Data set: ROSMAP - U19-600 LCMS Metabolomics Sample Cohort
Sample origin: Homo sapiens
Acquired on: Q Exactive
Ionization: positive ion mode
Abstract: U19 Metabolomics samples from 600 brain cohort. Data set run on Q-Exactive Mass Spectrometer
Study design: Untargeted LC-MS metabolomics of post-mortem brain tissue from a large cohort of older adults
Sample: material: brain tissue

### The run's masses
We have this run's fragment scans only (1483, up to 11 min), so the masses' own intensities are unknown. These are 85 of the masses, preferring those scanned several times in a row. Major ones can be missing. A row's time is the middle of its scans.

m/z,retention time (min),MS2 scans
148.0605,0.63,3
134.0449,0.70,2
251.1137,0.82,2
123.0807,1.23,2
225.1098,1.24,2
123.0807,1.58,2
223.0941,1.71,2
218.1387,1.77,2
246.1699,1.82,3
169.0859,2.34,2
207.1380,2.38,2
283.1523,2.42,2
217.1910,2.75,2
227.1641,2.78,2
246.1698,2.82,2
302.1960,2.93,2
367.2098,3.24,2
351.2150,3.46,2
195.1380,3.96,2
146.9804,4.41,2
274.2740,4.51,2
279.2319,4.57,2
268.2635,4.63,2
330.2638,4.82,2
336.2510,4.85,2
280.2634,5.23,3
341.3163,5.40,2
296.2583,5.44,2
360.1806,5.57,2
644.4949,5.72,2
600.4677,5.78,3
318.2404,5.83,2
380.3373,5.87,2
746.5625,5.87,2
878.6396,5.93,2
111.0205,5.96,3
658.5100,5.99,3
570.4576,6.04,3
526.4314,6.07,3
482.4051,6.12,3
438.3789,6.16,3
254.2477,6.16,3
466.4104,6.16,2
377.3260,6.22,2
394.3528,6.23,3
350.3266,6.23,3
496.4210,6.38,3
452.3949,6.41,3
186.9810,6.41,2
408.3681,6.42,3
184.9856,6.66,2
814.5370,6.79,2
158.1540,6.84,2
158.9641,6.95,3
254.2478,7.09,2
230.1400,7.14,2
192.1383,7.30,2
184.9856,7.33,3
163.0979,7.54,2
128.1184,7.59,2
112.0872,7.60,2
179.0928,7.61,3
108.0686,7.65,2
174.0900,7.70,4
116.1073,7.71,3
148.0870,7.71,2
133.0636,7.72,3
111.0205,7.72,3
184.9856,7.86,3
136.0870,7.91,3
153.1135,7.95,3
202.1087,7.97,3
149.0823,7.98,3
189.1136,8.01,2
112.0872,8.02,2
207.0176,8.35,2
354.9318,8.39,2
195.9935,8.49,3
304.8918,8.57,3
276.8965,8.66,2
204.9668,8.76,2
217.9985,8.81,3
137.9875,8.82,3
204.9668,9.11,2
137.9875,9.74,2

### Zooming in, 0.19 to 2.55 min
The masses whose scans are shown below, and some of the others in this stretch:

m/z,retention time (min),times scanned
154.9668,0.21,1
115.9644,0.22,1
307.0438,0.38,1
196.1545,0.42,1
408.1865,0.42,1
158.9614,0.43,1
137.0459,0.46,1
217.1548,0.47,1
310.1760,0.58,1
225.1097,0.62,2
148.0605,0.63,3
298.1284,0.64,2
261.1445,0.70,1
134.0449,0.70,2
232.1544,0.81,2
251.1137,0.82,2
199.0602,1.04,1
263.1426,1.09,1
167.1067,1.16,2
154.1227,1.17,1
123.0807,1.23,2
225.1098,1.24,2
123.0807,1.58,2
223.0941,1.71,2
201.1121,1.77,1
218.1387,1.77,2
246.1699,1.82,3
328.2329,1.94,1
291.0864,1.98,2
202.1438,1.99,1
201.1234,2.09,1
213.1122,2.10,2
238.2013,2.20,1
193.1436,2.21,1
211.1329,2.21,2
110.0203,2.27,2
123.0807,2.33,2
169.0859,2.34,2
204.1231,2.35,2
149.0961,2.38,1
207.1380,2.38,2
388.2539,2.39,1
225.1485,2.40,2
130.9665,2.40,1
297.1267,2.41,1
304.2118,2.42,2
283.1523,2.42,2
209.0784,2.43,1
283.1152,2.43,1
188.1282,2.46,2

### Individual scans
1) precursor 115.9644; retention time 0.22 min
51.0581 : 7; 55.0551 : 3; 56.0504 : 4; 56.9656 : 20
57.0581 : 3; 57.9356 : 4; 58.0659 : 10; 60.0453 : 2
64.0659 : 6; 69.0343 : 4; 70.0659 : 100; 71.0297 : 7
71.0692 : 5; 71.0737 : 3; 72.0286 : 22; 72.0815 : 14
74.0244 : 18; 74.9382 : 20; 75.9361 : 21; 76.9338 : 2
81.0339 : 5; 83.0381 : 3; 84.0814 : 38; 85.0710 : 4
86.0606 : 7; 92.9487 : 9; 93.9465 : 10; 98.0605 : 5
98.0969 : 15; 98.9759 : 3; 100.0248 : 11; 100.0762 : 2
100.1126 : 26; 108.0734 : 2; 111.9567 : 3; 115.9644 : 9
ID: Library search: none. No confident formula.

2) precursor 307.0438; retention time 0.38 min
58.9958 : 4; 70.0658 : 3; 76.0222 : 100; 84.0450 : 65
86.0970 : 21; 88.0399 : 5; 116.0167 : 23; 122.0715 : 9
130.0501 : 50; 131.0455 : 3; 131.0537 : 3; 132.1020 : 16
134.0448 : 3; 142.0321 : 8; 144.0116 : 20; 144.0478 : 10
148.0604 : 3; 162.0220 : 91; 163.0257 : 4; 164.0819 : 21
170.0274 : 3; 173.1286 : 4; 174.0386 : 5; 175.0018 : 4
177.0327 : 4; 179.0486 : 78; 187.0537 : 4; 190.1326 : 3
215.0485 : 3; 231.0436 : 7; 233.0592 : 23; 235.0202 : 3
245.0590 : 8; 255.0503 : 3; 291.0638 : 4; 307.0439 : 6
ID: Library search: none. No confident formula. By mass alone: 130.0501 C5H8NO3+, 122.0715 C6H8N3+, 88.0399 C3H6NO2+, 86.0970 C5H12N+, 84.0450 C4H6NO+.

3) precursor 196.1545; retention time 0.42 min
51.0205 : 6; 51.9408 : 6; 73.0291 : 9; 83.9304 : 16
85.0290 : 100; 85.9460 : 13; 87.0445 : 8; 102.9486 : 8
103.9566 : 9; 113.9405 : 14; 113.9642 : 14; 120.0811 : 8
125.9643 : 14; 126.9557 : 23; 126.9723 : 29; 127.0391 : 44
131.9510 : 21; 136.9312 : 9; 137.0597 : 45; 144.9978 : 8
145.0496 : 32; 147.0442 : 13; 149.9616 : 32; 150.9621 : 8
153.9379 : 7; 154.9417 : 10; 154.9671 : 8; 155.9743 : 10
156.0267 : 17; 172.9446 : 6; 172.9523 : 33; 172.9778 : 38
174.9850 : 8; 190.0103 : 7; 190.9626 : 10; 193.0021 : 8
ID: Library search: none. No confident formula.

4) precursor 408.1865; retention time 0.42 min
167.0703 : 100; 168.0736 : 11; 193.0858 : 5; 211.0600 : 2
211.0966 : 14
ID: [M+NH4]+ of C17H26O10; a weak lead is COc1cc(CC(O)CO)cc(OC)c1OC1OC(CO)C(O)C(O)C1O or something close to it. Confidence 0.52.
Peak assignments:
167.0703 C9H11O3+
193.0858 C11H13O3+
211.0966 C11H15O4+ (loss of C6H15NO6)

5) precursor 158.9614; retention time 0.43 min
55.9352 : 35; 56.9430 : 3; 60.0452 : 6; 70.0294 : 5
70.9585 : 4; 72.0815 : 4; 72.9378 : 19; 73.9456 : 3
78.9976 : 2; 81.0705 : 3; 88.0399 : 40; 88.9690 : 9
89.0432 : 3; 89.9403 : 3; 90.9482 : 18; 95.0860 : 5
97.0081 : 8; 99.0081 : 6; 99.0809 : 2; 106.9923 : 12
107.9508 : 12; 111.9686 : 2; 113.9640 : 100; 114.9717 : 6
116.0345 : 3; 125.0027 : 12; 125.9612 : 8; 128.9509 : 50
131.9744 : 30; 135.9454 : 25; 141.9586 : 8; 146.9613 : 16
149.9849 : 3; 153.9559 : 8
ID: Likely salt cluster ion. Confidence 0.80.

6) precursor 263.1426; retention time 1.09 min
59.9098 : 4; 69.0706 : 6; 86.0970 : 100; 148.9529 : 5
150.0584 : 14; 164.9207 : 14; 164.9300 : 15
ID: [M+H]+ of C11H22N2O3S; a weak lead is Leu-met, CSCCC(NC(=O)C(N)CC(C)C)C(=O)O or something close to it. Confidence 0.65. Likely class: Carboxylic acids and derivatives.
Peak assignments:
69.0706 C5H9+ (loss of C6H14N2O3S)
86.0970 C5H12N+ (loss of C6H11NO3S)
150.0584 C5H12NO2S+ (loss of C6H11NO)

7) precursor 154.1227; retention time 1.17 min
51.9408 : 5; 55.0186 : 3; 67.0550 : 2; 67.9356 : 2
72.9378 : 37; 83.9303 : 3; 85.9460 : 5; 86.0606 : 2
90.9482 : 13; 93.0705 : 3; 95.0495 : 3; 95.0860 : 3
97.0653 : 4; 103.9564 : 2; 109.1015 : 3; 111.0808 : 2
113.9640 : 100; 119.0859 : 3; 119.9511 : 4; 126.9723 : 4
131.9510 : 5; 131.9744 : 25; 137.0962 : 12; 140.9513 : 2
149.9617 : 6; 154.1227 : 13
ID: Ion formula C9H16NO+; adduct and structure open. This scan alone may not settle the call. Some main peaks are unassigned, so the spectrum may be mixed.

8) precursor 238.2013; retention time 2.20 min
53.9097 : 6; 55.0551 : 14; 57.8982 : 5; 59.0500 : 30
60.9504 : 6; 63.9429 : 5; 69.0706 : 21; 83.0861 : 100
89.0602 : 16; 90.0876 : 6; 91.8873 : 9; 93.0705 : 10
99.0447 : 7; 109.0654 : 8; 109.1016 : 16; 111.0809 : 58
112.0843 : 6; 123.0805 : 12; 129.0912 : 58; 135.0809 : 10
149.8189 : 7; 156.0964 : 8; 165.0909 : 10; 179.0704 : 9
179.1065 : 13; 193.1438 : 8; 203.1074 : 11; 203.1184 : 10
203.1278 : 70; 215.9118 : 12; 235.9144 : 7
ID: Tentative composition C11H28NO4+. The call may need more than this one scan. Confidence 0.65.
Peak assignments:
55.0551 C4H7+
59.0500 C3H7O+
69.0706 C5H9+
83.0861 C6H11+
89.0602 C4H9O2+
93.0705 C7H9+
99.0447 C5H7O2+
109.0654 C7H9O+
109.1016 C8H13+
111.0809 C7H11O+
123.0805 C8H11O+
129.0912 C7H13O2+
193.1438 C9H21O4+ (loss of C2H7N)

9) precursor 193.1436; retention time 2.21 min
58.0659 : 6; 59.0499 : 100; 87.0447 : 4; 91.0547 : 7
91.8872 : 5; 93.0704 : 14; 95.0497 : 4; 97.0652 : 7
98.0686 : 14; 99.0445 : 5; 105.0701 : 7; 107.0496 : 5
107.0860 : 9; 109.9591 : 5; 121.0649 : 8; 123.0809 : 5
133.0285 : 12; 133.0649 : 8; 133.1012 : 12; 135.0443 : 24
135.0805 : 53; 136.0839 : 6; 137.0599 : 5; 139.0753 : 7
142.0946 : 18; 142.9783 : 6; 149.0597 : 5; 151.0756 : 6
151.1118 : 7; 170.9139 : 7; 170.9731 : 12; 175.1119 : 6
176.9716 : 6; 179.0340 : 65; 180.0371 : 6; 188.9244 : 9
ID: Likely formula C9H20O4 ([M+H]+, ion C9H21O4+). Some main peaks are unassigned, so the spectrum may be mixed.

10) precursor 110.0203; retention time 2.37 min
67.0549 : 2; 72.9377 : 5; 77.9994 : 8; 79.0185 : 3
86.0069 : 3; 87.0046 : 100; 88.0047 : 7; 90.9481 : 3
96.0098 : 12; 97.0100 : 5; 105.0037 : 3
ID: Likely inorganic or metal-containing ion. This scan alone may not settle the call. Confidence 0.89.

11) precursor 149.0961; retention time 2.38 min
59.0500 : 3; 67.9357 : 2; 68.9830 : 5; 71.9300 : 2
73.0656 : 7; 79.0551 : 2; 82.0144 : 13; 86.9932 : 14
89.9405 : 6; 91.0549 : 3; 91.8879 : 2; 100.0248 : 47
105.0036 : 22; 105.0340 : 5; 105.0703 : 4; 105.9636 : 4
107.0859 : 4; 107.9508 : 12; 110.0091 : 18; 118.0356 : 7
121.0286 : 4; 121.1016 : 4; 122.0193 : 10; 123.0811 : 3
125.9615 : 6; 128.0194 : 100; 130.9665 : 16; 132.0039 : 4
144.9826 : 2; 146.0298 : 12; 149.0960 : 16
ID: Tentative composition C10H13O+. Some main peaks are unassigned, so the spectrum may be mixed.

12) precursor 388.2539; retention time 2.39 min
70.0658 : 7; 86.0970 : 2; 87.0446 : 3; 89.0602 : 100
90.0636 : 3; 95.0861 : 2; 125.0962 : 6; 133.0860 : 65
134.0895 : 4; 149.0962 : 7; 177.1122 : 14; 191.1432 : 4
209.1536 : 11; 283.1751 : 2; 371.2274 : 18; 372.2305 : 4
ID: Likely Octaethylene glycol, OCCOCCOCCOCCOCCOCCOCCOCCO (C16H34O9, [M+NH4]+). Confidence 0.88. Likely class: Organooxygen compounds.
Peak assignments:
89.0602 C4H9O2+ from *CCOCCO
125.0962 C8H13O+
133.0860 C6H13O3+ from *CCOCCOCCO
149.0962 C10H13O+
177.1122 C8H17O4+ from *CCOCCOCCOCCO
209.1536 C13H21O2+
371.2274 C16H35O9+ (loss of NH3)
Structure candidates for C16H34O9 [M+NH4]+, most likely first:
0.88 Octaethylene glycol, OCCOCCOCCOCCOCCOCCOCCOCCO
0.12 none of these

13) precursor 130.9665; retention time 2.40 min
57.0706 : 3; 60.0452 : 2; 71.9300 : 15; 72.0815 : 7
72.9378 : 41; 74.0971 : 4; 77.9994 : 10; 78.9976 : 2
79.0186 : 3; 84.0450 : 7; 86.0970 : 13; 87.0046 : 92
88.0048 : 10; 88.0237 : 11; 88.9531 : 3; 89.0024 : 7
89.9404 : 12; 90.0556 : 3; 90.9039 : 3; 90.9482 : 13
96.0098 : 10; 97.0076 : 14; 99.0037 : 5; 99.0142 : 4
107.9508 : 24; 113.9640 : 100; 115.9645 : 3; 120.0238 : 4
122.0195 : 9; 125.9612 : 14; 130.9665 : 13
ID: Likely iron adduct ion: FeC2H5NO2+. This scan alone may not settle the call. Confidence 0.95.

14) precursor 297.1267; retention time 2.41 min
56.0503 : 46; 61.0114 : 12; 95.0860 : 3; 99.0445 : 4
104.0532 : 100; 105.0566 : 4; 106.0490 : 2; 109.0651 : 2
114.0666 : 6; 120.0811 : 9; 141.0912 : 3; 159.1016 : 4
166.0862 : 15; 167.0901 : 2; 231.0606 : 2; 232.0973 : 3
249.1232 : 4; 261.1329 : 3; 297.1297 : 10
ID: [M+H]+ of C14H20N2O3S; probably H-Met-Phe-OH, CSCCC(N)C(=O)NC(Cc1ccccc1)C(=O)O or a near isomer. Confidence 0.79.
Peak assignments:
56.0503 C3H6N+
61.0114 C2H5S+
104.0532 C4H10NS+ (loss of C10H11NO3)
120.0811 C8H10N+ (loss of C6H11NO3S)
159.1016 C8H15O3+ (loss of C6H6N2S)
166.0862 C9H12NO2+ (loss of C5H9NOS)
249.1232 C13H17N2O3+ (loss of CH4S)
297.1297 precursor

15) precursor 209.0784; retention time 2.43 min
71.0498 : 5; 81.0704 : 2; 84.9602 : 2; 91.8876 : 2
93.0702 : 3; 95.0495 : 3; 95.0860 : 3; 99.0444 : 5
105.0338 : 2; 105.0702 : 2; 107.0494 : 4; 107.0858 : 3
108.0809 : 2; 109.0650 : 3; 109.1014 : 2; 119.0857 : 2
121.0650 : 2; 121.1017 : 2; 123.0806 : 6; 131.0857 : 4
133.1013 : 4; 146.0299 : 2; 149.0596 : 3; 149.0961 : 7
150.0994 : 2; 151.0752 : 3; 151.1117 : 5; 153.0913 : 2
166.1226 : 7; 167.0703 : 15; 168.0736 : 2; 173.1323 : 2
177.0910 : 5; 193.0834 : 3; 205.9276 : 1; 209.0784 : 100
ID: Likely formula C9H14O4 ([M+Na]+, ion C9H14NaO4+). This scan alone may not settle the call. Confidence 0.70.
Peak assignments:
71.0498 C4H7O+ (loss of C5H7NaO3)
81.0704 C6H9+ (loss of C3H5NaO4)
93.0702 C7H9+ (loss of C2H5NaO4)
95.0495 C6H7O+ (loss of C3H7NaO3)
95.0860 C7H11+ (loss of C2H3NaO4)
99.0444 C5H7O2+ (loss of C4H7NaO2)
105.0338 C7H5O+
105.0702 C8H9+
107.0494 C7H7O+
107.0858 C8H11+ (loss of CH3NaO4)
109.0650 C7H9O+ (loss of C2H5NaO3)
121.0650 C8H9O+
123.0806 C8H11O+ (loss of CH3NaO3)
149.0596 C9H9O2+
151.0752 C9H11O2+
167.0703 C9H11O3+
209.0784 precursor

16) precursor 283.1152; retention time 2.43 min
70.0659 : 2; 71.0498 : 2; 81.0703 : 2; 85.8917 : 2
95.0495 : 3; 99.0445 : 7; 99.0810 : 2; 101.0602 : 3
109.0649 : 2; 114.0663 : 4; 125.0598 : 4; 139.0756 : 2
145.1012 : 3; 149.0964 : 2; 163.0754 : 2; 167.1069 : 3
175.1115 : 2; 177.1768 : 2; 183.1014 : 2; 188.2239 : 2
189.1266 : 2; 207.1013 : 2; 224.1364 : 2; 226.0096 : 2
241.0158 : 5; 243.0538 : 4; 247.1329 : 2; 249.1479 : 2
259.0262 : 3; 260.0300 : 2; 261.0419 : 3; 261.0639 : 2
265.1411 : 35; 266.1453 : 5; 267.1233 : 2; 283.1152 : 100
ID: Ion formula C12H20NaO6+; adduct and structure open. This ion alone may not settle the call.

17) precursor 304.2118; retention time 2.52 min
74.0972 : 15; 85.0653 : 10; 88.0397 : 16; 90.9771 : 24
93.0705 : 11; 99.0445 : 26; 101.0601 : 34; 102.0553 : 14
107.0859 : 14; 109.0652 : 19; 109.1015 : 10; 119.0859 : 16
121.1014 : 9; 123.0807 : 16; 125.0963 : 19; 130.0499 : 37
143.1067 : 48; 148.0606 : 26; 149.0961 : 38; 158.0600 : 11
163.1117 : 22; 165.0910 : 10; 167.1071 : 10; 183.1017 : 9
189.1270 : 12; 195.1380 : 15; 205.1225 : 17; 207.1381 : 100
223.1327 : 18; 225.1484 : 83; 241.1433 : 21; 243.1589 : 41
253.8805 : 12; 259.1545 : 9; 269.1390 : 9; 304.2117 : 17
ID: Tentative composition C15H30NO5+. Confidence 0.81.
Peak assignments:
85.0653 C5H9O+
93.0705 C7H9+
99.0445 C5H7O2+
101.0601 C5H9O2+
107.0859 C8H11+
109.0652 C7H9O+
109.1015 C8H13+ (loss of C7H17NO5)
119.0859 C9H11+
121.1014 C9H13+
123.0807 C8H11O+
125.0963 C8H13O+ (loss of C7H17NO4)
143.1067 C8H15O2+ (loss of C7H15NO3)
149.0961 C10H13O+
163.1117 C11H15O+
165.0910 C10H13O2+
167.1071 C10H15O2+
189.1270 C13H17O+
195.1380 C12H19O2+
205.1225 C13H17O2+
207.1381 C13H19O2+
223.1327 C13H19O3+
225.1484 C13H21O3+
241.1433 C13H21O4+
243.1589 C13H23O4+ (loss of C2H7NO)
259.1545 C13H23O5+ (loss of C2H7N)
304.2117 precursor

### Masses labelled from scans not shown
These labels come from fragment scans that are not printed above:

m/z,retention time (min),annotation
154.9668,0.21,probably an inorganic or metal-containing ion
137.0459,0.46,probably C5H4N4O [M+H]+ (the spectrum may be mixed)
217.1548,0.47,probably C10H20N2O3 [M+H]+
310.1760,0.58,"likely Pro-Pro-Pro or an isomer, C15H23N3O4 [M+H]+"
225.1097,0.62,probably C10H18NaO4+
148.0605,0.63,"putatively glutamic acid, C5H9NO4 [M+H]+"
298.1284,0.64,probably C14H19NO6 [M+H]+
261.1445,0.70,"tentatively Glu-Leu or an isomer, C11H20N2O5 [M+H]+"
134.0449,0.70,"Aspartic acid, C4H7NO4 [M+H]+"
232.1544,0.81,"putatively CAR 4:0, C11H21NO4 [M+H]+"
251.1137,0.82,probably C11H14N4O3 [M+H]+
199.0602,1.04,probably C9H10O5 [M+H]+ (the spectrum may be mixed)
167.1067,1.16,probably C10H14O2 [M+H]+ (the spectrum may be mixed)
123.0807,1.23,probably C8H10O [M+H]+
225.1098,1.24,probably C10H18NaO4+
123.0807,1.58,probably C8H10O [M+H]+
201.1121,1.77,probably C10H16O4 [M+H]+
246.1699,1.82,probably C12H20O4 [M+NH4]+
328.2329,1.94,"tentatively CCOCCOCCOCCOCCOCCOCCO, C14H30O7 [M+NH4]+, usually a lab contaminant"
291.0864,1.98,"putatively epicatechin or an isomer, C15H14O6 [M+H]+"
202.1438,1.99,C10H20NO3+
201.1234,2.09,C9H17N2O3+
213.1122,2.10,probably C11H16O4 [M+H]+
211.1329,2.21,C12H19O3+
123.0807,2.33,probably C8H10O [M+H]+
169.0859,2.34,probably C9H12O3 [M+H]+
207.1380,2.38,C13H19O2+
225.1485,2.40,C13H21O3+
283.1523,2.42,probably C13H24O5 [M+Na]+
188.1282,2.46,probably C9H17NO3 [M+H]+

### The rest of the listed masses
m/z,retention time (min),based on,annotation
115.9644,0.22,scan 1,no label
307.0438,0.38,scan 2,no label
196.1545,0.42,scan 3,no label
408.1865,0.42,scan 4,"tentatively COc1cc(CC(O)CO)cc(OC)c1OC1OC(CO)C(O)C(O)C1O or an isomer, C17H26O10 [M+NH4]+"
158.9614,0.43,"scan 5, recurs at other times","probably a salt cluster ion (perhaps background, or a peak's tail)"
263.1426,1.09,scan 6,"tentatively Leu-met or an isomer, C11H22N2O3S [M+H]+"
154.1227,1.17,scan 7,probably C9H16NO+ (the spectrum may be mixed)
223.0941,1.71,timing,probably [M+Na]+ of the molecule that gives 201.1121 (C10H16O4)
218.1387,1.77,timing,probably [M+NH4]+ of the molecule that gives 201.1121 (C10H16O4)
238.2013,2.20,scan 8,tentatively C11H28NO4+
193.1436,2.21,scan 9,probably C9H20O4 [M+H]+ (the spectrum may be mixed)
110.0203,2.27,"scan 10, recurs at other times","probably an inorganic or metal-containing ion (perhaps background, or a peak's tail)"
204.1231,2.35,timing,probably [M+NH4]+ of the molecule that gives 209.0784 (C9H14O4)
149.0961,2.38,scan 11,tentatively C10H13O+ (the spectrum may be mixed)
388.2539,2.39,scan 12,"likely Octaethylene glycol, C16H34O9 [M+NH4]+, usually a lab contaminant"
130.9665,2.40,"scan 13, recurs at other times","probably an iron adduct ion (perhaps background, or a peak's tail)"
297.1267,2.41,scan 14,"likely H-Met-Phe-OH or an isomer, C14H20N2O3S [M+H]+"
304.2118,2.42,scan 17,tentatively C15H30NO5+
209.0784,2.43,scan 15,probably C9H14O4 [M+Na]+
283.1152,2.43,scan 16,probably C12H20NaO6+

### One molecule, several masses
- At 1.77 min, 3 masses probably come from one molecule, C10H16O4: 201.1121 [M+H]+, 223.0941 [M+Na]+ and 218.1387 [M+NH4]+.
- At 2.43 min, 2 masses probably come from one molecule, C9H14O4: 209.0784 [M+Na]+ and 204.1231 [M+NH4]+.